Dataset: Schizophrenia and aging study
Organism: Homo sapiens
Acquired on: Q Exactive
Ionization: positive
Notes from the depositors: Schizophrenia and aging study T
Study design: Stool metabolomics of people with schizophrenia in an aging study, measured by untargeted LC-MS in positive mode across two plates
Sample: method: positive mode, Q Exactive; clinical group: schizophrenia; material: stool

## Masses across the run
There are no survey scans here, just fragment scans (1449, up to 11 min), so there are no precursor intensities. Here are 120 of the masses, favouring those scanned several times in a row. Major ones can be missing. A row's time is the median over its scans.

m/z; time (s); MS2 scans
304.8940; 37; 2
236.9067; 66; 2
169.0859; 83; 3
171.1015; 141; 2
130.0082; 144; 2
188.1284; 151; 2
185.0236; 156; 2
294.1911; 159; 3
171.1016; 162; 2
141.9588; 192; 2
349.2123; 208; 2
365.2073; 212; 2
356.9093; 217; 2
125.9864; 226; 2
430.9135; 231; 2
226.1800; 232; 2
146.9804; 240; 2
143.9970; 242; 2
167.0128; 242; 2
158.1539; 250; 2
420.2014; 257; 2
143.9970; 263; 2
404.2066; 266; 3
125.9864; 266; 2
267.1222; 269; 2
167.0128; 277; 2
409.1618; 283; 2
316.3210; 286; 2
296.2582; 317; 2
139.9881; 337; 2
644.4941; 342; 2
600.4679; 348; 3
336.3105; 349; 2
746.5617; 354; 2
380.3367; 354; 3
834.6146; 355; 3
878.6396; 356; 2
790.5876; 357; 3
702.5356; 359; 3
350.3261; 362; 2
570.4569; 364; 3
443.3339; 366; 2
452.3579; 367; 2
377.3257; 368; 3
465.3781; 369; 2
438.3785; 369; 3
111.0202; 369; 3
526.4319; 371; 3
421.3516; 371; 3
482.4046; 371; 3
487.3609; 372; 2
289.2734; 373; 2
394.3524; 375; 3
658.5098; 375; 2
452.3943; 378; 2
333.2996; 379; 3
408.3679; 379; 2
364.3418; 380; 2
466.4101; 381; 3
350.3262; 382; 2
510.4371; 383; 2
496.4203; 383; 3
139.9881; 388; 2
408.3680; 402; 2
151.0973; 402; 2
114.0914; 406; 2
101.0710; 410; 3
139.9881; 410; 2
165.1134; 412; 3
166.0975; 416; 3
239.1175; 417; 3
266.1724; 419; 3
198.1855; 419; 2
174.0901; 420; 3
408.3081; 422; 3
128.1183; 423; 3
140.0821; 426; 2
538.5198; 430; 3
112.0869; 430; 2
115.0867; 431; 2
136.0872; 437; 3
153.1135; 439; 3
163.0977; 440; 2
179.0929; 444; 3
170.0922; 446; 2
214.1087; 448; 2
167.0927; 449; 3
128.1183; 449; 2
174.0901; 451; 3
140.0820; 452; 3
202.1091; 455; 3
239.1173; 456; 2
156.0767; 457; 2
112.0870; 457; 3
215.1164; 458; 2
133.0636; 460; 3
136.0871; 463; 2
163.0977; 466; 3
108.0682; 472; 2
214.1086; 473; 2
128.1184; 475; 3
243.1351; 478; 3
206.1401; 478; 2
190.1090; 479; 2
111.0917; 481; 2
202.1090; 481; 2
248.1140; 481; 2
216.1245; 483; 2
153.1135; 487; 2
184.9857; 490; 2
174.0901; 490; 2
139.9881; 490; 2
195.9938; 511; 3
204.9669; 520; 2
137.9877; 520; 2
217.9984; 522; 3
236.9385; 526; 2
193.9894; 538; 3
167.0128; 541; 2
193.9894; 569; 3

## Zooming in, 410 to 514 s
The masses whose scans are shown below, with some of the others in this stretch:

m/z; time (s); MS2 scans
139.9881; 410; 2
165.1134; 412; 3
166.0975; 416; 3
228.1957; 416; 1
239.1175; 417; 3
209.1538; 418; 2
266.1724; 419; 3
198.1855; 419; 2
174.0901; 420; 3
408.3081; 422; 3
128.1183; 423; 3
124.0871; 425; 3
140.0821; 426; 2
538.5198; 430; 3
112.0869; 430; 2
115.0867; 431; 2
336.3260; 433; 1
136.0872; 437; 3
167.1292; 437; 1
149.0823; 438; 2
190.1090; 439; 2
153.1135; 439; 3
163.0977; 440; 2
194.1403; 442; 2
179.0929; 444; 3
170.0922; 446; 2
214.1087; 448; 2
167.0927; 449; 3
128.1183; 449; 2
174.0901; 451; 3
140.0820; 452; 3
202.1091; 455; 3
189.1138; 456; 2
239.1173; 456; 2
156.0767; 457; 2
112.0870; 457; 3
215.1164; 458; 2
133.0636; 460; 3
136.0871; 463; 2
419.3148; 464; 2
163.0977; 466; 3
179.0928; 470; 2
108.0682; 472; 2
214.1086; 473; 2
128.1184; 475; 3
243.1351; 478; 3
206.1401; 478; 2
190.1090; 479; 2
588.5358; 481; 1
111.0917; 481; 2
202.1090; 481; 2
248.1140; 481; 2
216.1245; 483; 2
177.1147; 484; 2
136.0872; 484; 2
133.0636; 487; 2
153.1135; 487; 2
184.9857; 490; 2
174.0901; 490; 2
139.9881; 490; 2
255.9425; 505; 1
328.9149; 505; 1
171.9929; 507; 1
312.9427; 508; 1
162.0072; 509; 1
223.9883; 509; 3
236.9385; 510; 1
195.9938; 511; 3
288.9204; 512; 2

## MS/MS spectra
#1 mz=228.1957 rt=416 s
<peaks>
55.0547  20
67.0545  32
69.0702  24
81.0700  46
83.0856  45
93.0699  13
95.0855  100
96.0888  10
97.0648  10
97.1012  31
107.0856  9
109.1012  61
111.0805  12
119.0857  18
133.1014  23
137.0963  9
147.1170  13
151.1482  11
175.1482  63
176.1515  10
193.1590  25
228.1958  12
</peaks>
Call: Ion formula C13H26NO2+; adduct and structure open.
Annotated peaks: 55.0547 = C4H7+ (loss of C9H19NO2); 67.0545 = C5H7+ (loss of C8H19NO2); 69.0702 = C5H9+ (loss of C8H17NO2); 81.0700 = C6H9+ (loss of C7H17NO2); 83.0856 = C6H11+ (loss of C7H15NO2); 93.0699 = C7H9+; 95.0855 = C7H11+ (loss of C6H15NO2); 97.0648 = C6H9O+ (loss of C7H17NO); 97.1012 = C7H13+ (loss of C6H13NO2); 107.0856 = C8H11+; 109.1012 = C8H13+ (loss of C5H13NO2); 111.0805 = C7H11O+ (loss of C6H15NO); 119.0857 = C9H11+; 133.1014 = C10H13+; 147.1170 = C11H15+; 151.1482 = C11H19+ (loss of C2H7NO2); 175.1482 = C13H19+ (loss of 2 H2O + NH3); 193.1590 = C13H21O+ (loss of H2O + NH3); 228.1958 = C13H26NO2+ precursor

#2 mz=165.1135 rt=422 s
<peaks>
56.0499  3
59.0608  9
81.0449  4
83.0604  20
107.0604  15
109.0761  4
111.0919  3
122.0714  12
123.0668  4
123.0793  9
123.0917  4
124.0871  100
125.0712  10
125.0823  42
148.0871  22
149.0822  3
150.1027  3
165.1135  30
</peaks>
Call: Ion formula C8H13N4+; adduct and structure open.
Annotated peaks: 59.0608 = C2H7N2+ (loss of C6H6N2); 81.0449 = C4H5N2+ (loss of C4H8N2); 83.0604 = C4H7N2+ (loss of C4H6N2); 107.0604 = C6H7N2+ (loss of C2H6N2); 122.0714 = C6H8N3+ (loss of C2H5N); 123.0917 = C7H11N2+ (loss of CH2N2); 124.0871 = C6H10N3+ (loss of C2H3N); 125.0823 = C5H9N4+ (loss of C3H4); 148.0871 = C8H10N3+ (loss of NH3); 165.1135 = C8H13N4+ precursor

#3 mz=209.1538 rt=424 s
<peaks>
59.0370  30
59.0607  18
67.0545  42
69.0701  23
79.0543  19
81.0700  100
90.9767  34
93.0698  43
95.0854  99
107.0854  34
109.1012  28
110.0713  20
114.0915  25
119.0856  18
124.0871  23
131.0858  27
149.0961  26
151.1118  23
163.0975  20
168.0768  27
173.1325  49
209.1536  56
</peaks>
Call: Ion formula C13H21O2+; adduct and structure open.
Annotated peaks: 67.0545 = C5H7+ (loss of C8H14O2); 69.0701 = C5H9+ (loss of C8H12O2); 79.0543 = C6H7+ (loss of C7H14O2); 81.0700 = C6H9+ (loss of C7H12O2); 93.0698 = C7H9+ (loss of C6H12O2); 95.0854 = C7H11+ (loss of C6H10O2); 107.0854 = C8H11+ (loss of C5H10O2); 109.1012 = C8H13+ (loss of C5H8O2); 119.0856 = C9H11+ (loss of C4H10O2); 131.0858 = C10H11+; 149.0961 = C10H13O+ (loss of C3H8O); 151.1118 = C10H15O+ (loss of C3H6O); 173.1325 = C13H17+ (loss of 2 H2O); 209.1536 = C13H21O2+ precursor

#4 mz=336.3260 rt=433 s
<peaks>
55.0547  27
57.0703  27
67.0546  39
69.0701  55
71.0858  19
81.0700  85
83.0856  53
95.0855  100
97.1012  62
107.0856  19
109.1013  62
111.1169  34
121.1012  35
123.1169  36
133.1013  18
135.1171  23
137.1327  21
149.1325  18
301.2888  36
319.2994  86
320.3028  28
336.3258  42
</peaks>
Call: Likely formula C22H41NO ([M+H]+, ion C22H42NO+).
Annotated peaks: 55.0547 = C4H7+; 57.0703 = C4H9+; 67.0546 = C5H7+; 69.0701 = C5H9+; 71.0858 = C5H11+; 81.0700 = C6H9+; 83.0856 = C6H11+; 95.0855 = C7H11+; 97.1012 = C7H13+; 107.0856 = C8H11+; 109.1013 = C8H13+; 111.1169 = C8H15+; 121.1012 = C9H13+; 123.1169 = C9H15+; 133.1013 = C10H13+; 135.1171 = C10H15+; 137.1327 = C10H17+ (loss of C12H25NO); 149.1325 = C11H17+ (loss of C11H25NO); 301.2888 = C22H37+ (loss of H2O + NH3); 319.2994 = C22H39O+ (loss of NH3); 336.3258 = C22H42NO+ precursor

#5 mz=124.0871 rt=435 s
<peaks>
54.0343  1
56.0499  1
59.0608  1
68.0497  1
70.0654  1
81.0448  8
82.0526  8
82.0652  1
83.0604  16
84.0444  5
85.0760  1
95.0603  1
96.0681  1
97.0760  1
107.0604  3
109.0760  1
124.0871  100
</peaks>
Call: Ion formula C6H10N3+; adduct and structure open.
Annotated peaks: 54.0343 = C3H4N+ (loss of C3H6N2); 56.0499 = C3H6N+ (loss of C3H4N2); 59.0608 = C2H7N2+ (loss of C4H3N); 68.0497 = C4H6N+ (loss of C2H4N2); 70.0654 = C4H8N+ (loss of C2H2N2); 81.0448 = C4H5N2+ (loss of C2H5N); 82.0652 = C5H8N+ (loss of CH2N2); 83.0604 = C4H7N2+ (loss of C2H3N); 85.0760 = C4H9N2+ (loss of C2HN); 95.0603 = C5H7N2+ (loss of CH3N); 97.0760 = C5H9N2+ (loss of HCN); 107.0604 = C6H7N2+ (loss of NH3); 124.0871 = C6H10N3+ precursor

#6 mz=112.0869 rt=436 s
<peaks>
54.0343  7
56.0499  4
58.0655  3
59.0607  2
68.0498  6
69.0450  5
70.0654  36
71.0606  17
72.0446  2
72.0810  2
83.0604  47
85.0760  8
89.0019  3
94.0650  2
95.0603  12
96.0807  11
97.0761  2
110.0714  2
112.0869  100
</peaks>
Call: Ion formula C5H10N3+; adduct and structure open.
Annotated peaks: 54.0343 = C3H4N+ (loss of C2H6N2); 56.0499 = C3H6N+ (loss of C2H4N2); 58.0655 = C3H8N+ (loss of C2H2N2); 59.0607 = C2H7N2+ (loss of C3H3N); 68.0498 = C4H6N+ (loss of CH4N2); 69.0450 = C3H5N2+ (loss of C2H5N); 70.0654 = C4H8N+ (loss of CH2N2); 71.0606 = C3H7N2+ (loss of C2H3N); 72.0810 = C4H10N+ (loss of CN2); 83.0604 = C4H7N2+ (loss of CH3N); 85.0760 = C4H9N2+ (loss of HCN); 95.0603 = C5H7N2+ (loss of NH3); 112.0869 = C5H10N3+ precursor

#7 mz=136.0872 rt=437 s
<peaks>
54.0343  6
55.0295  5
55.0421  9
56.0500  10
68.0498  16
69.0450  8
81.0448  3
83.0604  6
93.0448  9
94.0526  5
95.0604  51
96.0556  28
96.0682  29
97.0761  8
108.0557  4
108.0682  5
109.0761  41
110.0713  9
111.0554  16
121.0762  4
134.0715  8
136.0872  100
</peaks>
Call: Ion formula C7H10N3+; adduct and structure open.
Annotated peaks: 54.0343 = C3H4N+ (loss of C4H6N2); 55.0295 = C2H3N2+ (loss of C5H7N); 56.0500 = C3H6N+ (loss of C4H4N2); 68.0498 = C4H6N+ (loss of C3H4N2); 69.0450 = C3H5N2+ (loss of C4H5N); 81.0448 = C4H5N2+ (loss of C3H5N); 83.0604 = C4H7N2+ (loss of C3H3N); 93.0448 = C5H5N2+ (loss of C2H5N); 94.0526 = C5H6N2+•; 95.0604 = C5H7N2+ (loss of C2H3N); 96.0556 = C4H6N3+ (loss of C3H4); 97.0761 = C5H9N2+ (loss of C2HN); 108.0557 = C5H6N3+ (loss of C2H4); 108.0682 = C6H8N2+•; 109.0761 = C6H9N2+ (loss of HCN); 110.0713 = C5H8N3+ (loss of C2H2); 136.0872 = C7H10N3+ precursor

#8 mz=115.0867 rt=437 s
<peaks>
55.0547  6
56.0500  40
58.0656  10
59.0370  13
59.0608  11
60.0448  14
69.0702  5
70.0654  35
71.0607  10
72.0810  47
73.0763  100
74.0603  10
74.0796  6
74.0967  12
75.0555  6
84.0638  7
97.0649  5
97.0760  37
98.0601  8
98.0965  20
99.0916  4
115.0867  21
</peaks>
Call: Likely formula C5H10N2O ([M+H]+, ion C5H11N2O+).
Annotated peaks: 55.0547 = C4H7+ (loss of CH4N2O); 56.0500 = C3H6N+ (loss of C2H5NO); 58.0656 = C3H8N+ (loss of C2H3NO); 59.0608 = C2H7N2+ (loss of C3H4O); 60.0448 = C2H6NO+ (loss of C3H5N); 70.0654 = C4H8N+ (loss of CH3NO); 71.0607 = C3H7N2+ (loss of C2H4O); 72.0810 = C4H10N+ (loss of HNCO); 73.0763 = C3H9N2+ (loss of C2H2O); 74.0603 = C3H8NO+ (loss of C2H3N); 75.0555 = C2H7N2O+ (loss of C3H4); 97.0760 = C5H9N2+ (loss of H2O); 98.0601 = C5H8NO+ (loss of NH3); 115.0867 = C5H11N2O+ precursor

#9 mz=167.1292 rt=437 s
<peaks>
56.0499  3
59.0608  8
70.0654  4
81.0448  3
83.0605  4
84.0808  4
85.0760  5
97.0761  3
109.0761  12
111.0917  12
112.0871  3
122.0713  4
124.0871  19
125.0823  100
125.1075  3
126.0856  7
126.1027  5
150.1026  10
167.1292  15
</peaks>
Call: Ion formula C8H15N4+; adduct and structure open.
Annotated peaks: 59.0608 = C2H7N2+ (loss of C6H8N2); 85.0760 = C4H9N2+ (loss of C4H6N2); 109.0761 = C6H9N2+ (loss of C2H6N2); 111.0917 = C6H11N2+ (loss of C2H4N2); 122.0713 = C6H8N3+ (loss of C2H7N); 124.0871 = C6H10N3+ (loss of C2H5N); 125.0823 = C5H9N4+ (loss of C3H6); 126.1027 = C6H12N3+ (loss of C2H3N); 150.1026 = C8H12N3+ (loss of NH3); 167.1292 = C8H15N4+ precursor

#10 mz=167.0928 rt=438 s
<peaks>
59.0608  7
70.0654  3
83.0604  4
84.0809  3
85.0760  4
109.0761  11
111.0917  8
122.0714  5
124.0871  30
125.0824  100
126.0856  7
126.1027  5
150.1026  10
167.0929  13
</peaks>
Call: Likely formula C7H10N4O ([M+H]+, ion C7H11N4O+). Likely class: Organonitrogen compounds.
Candidates for C7H10N4O [M+H]+, with the chance of each: CC(=O)Nc1nc(C)nc(C)n1 (in silico) (0.06); CC(=O)Nc1nnc(C)c(C)n1 (in silico) (0.05); N-[6-(methylamino)pyrimidin-4-yl]acetamide, CNc1cc(NC(C)=O)ncn1 (0.04); other (0.85)
Annotated peaks: 59.0608 = C2H7N2+ (loss of C5H4N2O); 83.0604 = C4H7N2+ (loss of C3H4N2O); 85.0760 = C4H9N2+ (loss of C3H2N2O); 109.0761 = C6H9N2+ (loss of CH2N2O); 111.0917 = C6H11N2+ (loss of CN2O); 122.0714 = C6H8N3+ (loss of CH3NO); 124.0871 = C6H10N3+ (loss of HNCO); 125.0824 = C5H9N4+ (loss of C2H2O); 167.0929 = C7H11N4O+ precursor

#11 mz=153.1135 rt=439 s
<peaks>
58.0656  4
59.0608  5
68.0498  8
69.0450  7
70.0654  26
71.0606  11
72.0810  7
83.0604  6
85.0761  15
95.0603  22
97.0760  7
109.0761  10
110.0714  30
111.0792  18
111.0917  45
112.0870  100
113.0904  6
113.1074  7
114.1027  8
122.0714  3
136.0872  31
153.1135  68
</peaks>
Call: Ion formula C7H13N4+; adduct and structure open.
Annotated peaks: 59.0608 = C2H7N2+ (loss of C5H6N2); 68.0498 = C4H6N+ (loss of C3H7N3); 69.0450 = C3H5N2+ (loss of C4H8N2); 70.0654 = C4H8N+ (loss of C3H5N3); 71.0606 = C3H7N2+ (loss of C4H6N2); 72.0810 = C4H10N+ (loss of C3H3N3); 83.0604 = C4H7N2+ (loss of C3H6N2); 85.0761 = C4H9N2+ (loss of C3H4N2); 95.0603 = C5H7N2+ (loss of C2H6N2); 97.0760 = C5H9N2+ (loss of C2H4N2); 109.0761 = C6H9N2+ (loss of CH4N2); 110.0714 = C5H8N3+ (loss of C2H5N); 111.0917 = C6H11N2+ (loss of CH2N2); 112.0870 = C5H10N3+ (loss of C2H3N); 113.1074 = C6H13N2+ (loss of CN2); 114.1027 = C5H12N3+ (loss of C2HN); 136.0872 = C7H10N3+ (loss of NH3); 153.1135 = C7H13N4+ precursor

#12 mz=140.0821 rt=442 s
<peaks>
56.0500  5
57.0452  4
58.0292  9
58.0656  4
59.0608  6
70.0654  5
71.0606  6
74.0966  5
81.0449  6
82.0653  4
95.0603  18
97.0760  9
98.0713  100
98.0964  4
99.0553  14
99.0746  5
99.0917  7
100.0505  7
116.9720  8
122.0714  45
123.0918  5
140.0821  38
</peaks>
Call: Likely formula C6H9N3O ([M+H]+, ion C6H10N3O+).
Annotated peaks: 56.0500 = C3H6N+ (loss of C3H4N2O); 57.0452 = C2H5N2+ (loss of C4H5NO); 58.0292 = C2H4NO+ (loss of C4H6N2); 58.0656 = C3H8N+ (loss of C3H2N2O); 59.0608 = C2H7N2+ (loss of C4H3NO); 70.0654 = C4H8N+ (loss of C2H2N2O); 71.0606 = C3H7N2+ (loss of C3H3NO); 81.0449 = C4H5N2+ (loss of C2H5NO); 82.0653 = C5H8N+ (loss of CH2N2O); 95.0603 = C5H7N2+ (loss of CH3NO); 97.0760 = C5H9N2+ (loss of HNCO); 98.0713 = C4H8N3+ (loss of C2H2O); 99.0553 = C4H7N2O+ (loss of C2H3N); 100.0505 = C3H6N3O+ (loss of C3H4); 122.0714 = C6H8N3+ (loss of H2O); 140.0821 = C6H10N3O+ precursor

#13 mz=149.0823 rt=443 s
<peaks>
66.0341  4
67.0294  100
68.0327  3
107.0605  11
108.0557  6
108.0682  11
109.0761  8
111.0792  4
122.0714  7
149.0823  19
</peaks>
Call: Ion formula C7H9N4+; adduct and structure open.
Annotated peaks: 66.0341 = C4H4N+ (loss of C3H5N3); 67.0294 = C3H3N2+ (loss of C4H6N2); 107.0605 = C6H7N2+ (loss of CH2N2); 108.0557 = C5H6N3+ (loss of C2H3N); 108.0682 = C6H8N2+•; 109.0761 = C6H9N2+ (loss of CN2); 122.0714 = C6H8N3+ (loss of HCN); 149.0823 = C7H9N4+ precursor

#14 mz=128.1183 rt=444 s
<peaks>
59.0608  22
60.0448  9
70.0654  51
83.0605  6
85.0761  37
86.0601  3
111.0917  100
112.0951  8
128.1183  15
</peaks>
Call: Ion formula C6H14N3+; adduct and structure open.
Candidates for C6H13N3 [M+H]+, with the chance of each: 2-(2-methyl-4,5-dihydroimidazol-1-yl)ethanamine, CC1=NCCN1CCN (0.10); other (0.90)
Annotated peaks: 59.0608 = C2H7N2+ (loss of C4H7N); 70.0654 = C4H8N+ (loss of C2H6N2); 83.0605 = C4H7N2+ (loss of C2H7N); 85.0761 = C4H9N2+ (loss of C2H5N); 111.0917 = C6H11N2+ (loss of NH3); 128.1183 = C6H14N3+ precursor

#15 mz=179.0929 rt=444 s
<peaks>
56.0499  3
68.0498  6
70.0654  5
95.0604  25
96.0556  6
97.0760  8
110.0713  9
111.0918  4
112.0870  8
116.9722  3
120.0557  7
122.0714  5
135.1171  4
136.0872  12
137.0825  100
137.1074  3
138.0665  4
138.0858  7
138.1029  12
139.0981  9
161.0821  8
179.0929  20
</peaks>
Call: Ion formula C8H11N4O+; adduct and structure open.
Annotated peaks: 68.0498 = C4H6N+ (loss of C4H5N3O); 70.0654 = C4H8N+ (loss of C4H3N3O); 95.0604 = C5H7N2+ (loss of C3H4N2O); 96.0556 = C4H6N3+ (loss of C4H5NO); 97.0760 = C5H9N2+ (loss of C3H2N2O); 110.0713 = C5H8N3+ (loss of C3H3NO); 112.0870 = C5H10N3+ (loss of C3HNO); 120.0557 = C6H6N3+ (loss of C2H5NO); 122.0714 = C6H8N3+ (loss of C2H3NO); 136.0872 = C7H10N3+ (loss of HNCO); 137.0825 = C6H9N4+ (loss of C2H2O); 138.0665 = C6H8N3O+ (loss of C2H3N); 161.0821 = C8H9N4+ (loss of H2O); 179.0929 = C8H11N4O+ precursor

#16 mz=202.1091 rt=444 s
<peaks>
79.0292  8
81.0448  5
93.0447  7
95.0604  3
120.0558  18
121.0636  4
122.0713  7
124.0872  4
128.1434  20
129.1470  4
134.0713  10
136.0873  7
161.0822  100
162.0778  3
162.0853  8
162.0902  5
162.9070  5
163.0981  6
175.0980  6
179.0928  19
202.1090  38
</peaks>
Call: Ion formula C10H12N5+; adduct and structure open.
Annotated peaks: 79.0292 = C4H3N2+ (loss of C6H9N3); 81.0448 = C4H5N2+ (loss of C6H7N3); 93.0447 = C5H5N2+ (loss of C5H7N3); 120.0558 = C6H6N3+ (loss of C4H6N2); 122.0713 = C6H8N3+ (loss of C4H4N2); 134.0713 = C7H8N3+ (loss of C3H4N2); 136.0873 = C7H10N3+ (loss of C3H2N2); 161.0822 = C8H9N4+ (loss of C2H3N); 163.0981 = C8H11N4+ (loss of C2HN); 175.0980 = C9H11N4+ (loss of HCN); 202.1090 = C10H12N5+ precursor

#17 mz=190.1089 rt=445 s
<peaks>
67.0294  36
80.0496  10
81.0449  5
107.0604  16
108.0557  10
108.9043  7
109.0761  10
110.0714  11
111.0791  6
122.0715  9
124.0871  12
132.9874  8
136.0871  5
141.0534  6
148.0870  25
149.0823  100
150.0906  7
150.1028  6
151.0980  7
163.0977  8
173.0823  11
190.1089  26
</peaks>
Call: Ion formula C9H12N5+; adduct and structure open.
Annotated peaks: 67.0294 = C3H3N2+ (loss of C6H9N3); 80.0496 = C5H6N+ (loss of C4H6N4); 81.0449 = C4H5N2+ (loss of C5H7N3); 107.0604 = C6H7N2+ (loss of C3H5N3); 108.0557 = C5H6N3+ (loss of C4H6N2); 109.0761 = C6H9N2+ (loss of C3H3N3); 110.0714 = C5H8N3+ (loss of C4H4N2); 122.0715 = C6H8N3+ (loss of C3H4N2); 124.0871 = C6H10N3+ (loss of C3H2N2); 136.0871 = C7H10N3+ (loss of C2H2N2); 148.0870 = C8H10N3+ (loss of CH2N2); 149.0823 = C7H9N4+ (loss of C2H3N); 150.1028 = C8H12N3+ (loss of CN2); 151.0980 = C7H11N4+ (loss of C2HN); 163.0977 = C8H11N4+ (loss of HCN); 173.0823 = C9H9N4+ (loss of NH3); 190.1089 = C9H12N5+ precursor

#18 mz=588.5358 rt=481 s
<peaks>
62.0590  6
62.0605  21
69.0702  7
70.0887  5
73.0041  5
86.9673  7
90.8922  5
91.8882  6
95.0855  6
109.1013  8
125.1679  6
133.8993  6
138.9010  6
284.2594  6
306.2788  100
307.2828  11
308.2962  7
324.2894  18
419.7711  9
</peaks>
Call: Probably Cer 38:4;O2, C38H69NO3, as [M+H]+.
Annotated peaks: 62.0605 = C2H8NO+; 69.0702 = C5H9+; 95.0855 = C7H11+; 109.1013 = C8H13+; 284.2594 = C17H34NO2+; 306.2788 = C20H36NO+; 324.2894 = C20H38NO2+

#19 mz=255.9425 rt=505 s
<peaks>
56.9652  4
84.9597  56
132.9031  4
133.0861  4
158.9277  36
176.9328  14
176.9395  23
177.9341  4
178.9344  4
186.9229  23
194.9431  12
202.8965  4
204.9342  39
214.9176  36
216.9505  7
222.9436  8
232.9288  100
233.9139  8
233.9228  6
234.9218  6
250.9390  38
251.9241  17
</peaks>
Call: Reads as inorganic or metal-containing ion.

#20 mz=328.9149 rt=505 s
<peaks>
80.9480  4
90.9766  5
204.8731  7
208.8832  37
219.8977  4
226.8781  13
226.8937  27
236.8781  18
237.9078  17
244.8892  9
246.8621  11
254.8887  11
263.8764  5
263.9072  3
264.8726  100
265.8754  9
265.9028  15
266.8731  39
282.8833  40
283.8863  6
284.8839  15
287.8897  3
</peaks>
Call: Reads as inorganic or metal-containing ion.

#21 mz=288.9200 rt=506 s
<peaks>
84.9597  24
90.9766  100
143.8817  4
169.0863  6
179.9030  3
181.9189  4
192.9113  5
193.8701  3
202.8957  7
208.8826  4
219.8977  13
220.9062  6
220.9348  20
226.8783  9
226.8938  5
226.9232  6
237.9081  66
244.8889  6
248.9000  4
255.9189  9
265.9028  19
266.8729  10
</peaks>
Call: Reads as inorganic or metal-containing ion.

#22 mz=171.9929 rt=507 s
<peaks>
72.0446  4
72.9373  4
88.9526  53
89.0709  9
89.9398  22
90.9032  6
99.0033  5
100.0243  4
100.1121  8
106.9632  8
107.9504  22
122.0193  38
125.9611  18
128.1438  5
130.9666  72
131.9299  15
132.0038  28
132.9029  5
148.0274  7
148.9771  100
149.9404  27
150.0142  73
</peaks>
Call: Reads as inorganic or metal-containing ion.

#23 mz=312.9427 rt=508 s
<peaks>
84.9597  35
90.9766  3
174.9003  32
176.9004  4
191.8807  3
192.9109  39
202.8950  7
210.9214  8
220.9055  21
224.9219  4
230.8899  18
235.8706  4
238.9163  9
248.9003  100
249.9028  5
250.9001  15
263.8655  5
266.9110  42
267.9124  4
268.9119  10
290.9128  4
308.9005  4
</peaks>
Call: Reads as inorganic or metal-containing ion.

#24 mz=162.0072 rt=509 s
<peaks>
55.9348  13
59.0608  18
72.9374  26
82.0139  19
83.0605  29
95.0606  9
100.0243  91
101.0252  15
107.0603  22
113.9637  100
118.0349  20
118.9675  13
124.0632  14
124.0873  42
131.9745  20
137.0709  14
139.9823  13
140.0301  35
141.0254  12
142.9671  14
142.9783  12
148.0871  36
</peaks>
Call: Reads as inorganic or metal-containing ion. This scan alone may not settle the call.

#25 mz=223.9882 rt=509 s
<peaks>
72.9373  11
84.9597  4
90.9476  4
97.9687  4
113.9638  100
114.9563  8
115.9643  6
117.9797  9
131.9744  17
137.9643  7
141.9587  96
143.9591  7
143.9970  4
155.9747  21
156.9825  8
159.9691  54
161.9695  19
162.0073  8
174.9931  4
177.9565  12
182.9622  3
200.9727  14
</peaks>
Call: Reads as inorganic or metal-containing ion.

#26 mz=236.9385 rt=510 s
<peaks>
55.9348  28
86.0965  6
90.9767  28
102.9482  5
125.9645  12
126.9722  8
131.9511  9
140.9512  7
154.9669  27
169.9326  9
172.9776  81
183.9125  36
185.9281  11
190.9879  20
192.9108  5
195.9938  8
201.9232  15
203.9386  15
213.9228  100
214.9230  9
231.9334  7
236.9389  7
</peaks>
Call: Reads as inorganic or metal-containing ion.

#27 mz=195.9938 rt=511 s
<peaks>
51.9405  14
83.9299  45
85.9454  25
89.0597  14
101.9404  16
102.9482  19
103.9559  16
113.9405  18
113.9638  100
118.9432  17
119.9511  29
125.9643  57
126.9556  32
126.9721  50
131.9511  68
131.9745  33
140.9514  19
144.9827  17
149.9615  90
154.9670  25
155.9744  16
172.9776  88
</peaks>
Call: Reads as inorganic or metal-containing ion.

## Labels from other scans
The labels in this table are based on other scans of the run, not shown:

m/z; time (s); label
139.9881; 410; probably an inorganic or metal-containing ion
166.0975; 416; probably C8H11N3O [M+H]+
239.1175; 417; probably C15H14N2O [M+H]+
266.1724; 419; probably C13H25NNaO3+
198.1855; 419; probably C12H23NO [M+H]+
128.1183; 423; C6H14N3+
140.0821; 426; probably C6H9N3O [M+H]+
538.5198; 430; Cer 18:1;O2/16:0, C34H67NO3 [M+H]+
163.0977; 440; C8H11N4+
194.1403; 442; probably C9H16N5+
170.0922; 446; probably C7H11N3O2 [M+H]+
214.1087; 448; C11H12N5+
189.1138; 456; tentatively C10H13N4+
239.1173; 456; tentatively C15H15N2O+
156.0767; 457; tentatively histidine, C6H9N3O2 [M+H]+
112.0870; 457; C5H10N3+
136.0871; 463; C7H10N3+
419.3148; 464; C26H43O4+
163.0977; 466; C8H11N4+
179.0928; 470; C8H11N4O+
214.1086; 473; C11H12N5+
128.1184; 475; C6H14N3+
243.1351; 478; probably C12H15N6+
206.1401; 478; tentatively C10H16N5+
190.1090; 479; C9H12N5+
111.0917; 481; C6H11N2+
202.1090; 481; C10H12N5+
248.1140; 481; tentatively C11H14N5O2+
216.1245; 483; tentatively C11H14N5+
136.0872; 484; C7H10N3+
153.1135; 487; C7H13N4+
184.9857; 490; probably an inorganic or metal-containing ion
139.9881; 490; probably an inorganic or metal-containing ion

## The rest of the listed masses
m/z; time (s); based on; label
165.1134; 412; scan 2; C8H13N4+
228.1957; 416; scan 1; C13H26NO2+
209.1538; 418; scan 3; C13H21O2+
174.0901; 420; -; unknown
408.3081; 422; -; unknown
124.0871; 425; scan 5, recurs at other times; C6H10N3+ (perhaps background, or a peak's tail)
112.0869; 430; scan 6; C5H10N3+
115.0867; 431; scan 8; probably C5H10N2O [M+H]+
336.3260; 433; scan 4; probably C22H41NO [M+H]+
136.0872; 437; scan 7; C7H10N3+
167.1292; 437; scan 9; C8H15N4+
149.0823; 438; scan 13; C7H9N4+
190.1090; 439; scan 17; C9H12N5+
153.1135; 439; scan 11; C7H13N4+
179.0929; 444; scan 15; C8H11N4O+
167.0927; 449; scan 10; probably C7H10N4O [M+H]+
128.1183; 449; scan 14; C6H14N3+
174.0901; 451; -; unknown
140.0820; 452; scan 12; probably C6H9N3O [M+H]+
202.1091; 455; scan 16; C10H12N5+
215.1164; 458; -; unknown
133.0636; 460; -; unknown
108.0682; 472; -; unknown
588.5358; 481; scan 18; likely Cer 38:4;O2, C38H69NO3 [M+H]+
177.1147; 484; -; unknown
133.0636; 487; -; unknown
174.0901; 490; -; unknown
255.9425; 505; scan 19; probably an inorganic or metal-containing ion
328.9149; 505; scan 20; probably an inorganic or metal-containing ion
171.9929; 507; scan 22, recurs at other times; probably an inorganic or metal-containing ion (perhaps background, or a peak's tail)
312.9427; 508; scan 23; probably an inorganic or metal-containing ion
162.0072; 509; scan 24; probably an inorganic or metal-containing ion
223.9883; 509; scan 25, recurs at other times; probably an inorganic or metal-containing ion (perhaps background, or a peak's tail)
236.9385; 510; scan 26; probably an inorganic or metal-containing ion
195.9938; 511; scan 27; probably an inorganic or metal-containing ion
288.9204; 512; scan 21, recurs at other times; probably an inorganic or metal-containing ion (perhaps background, or a peak's tail)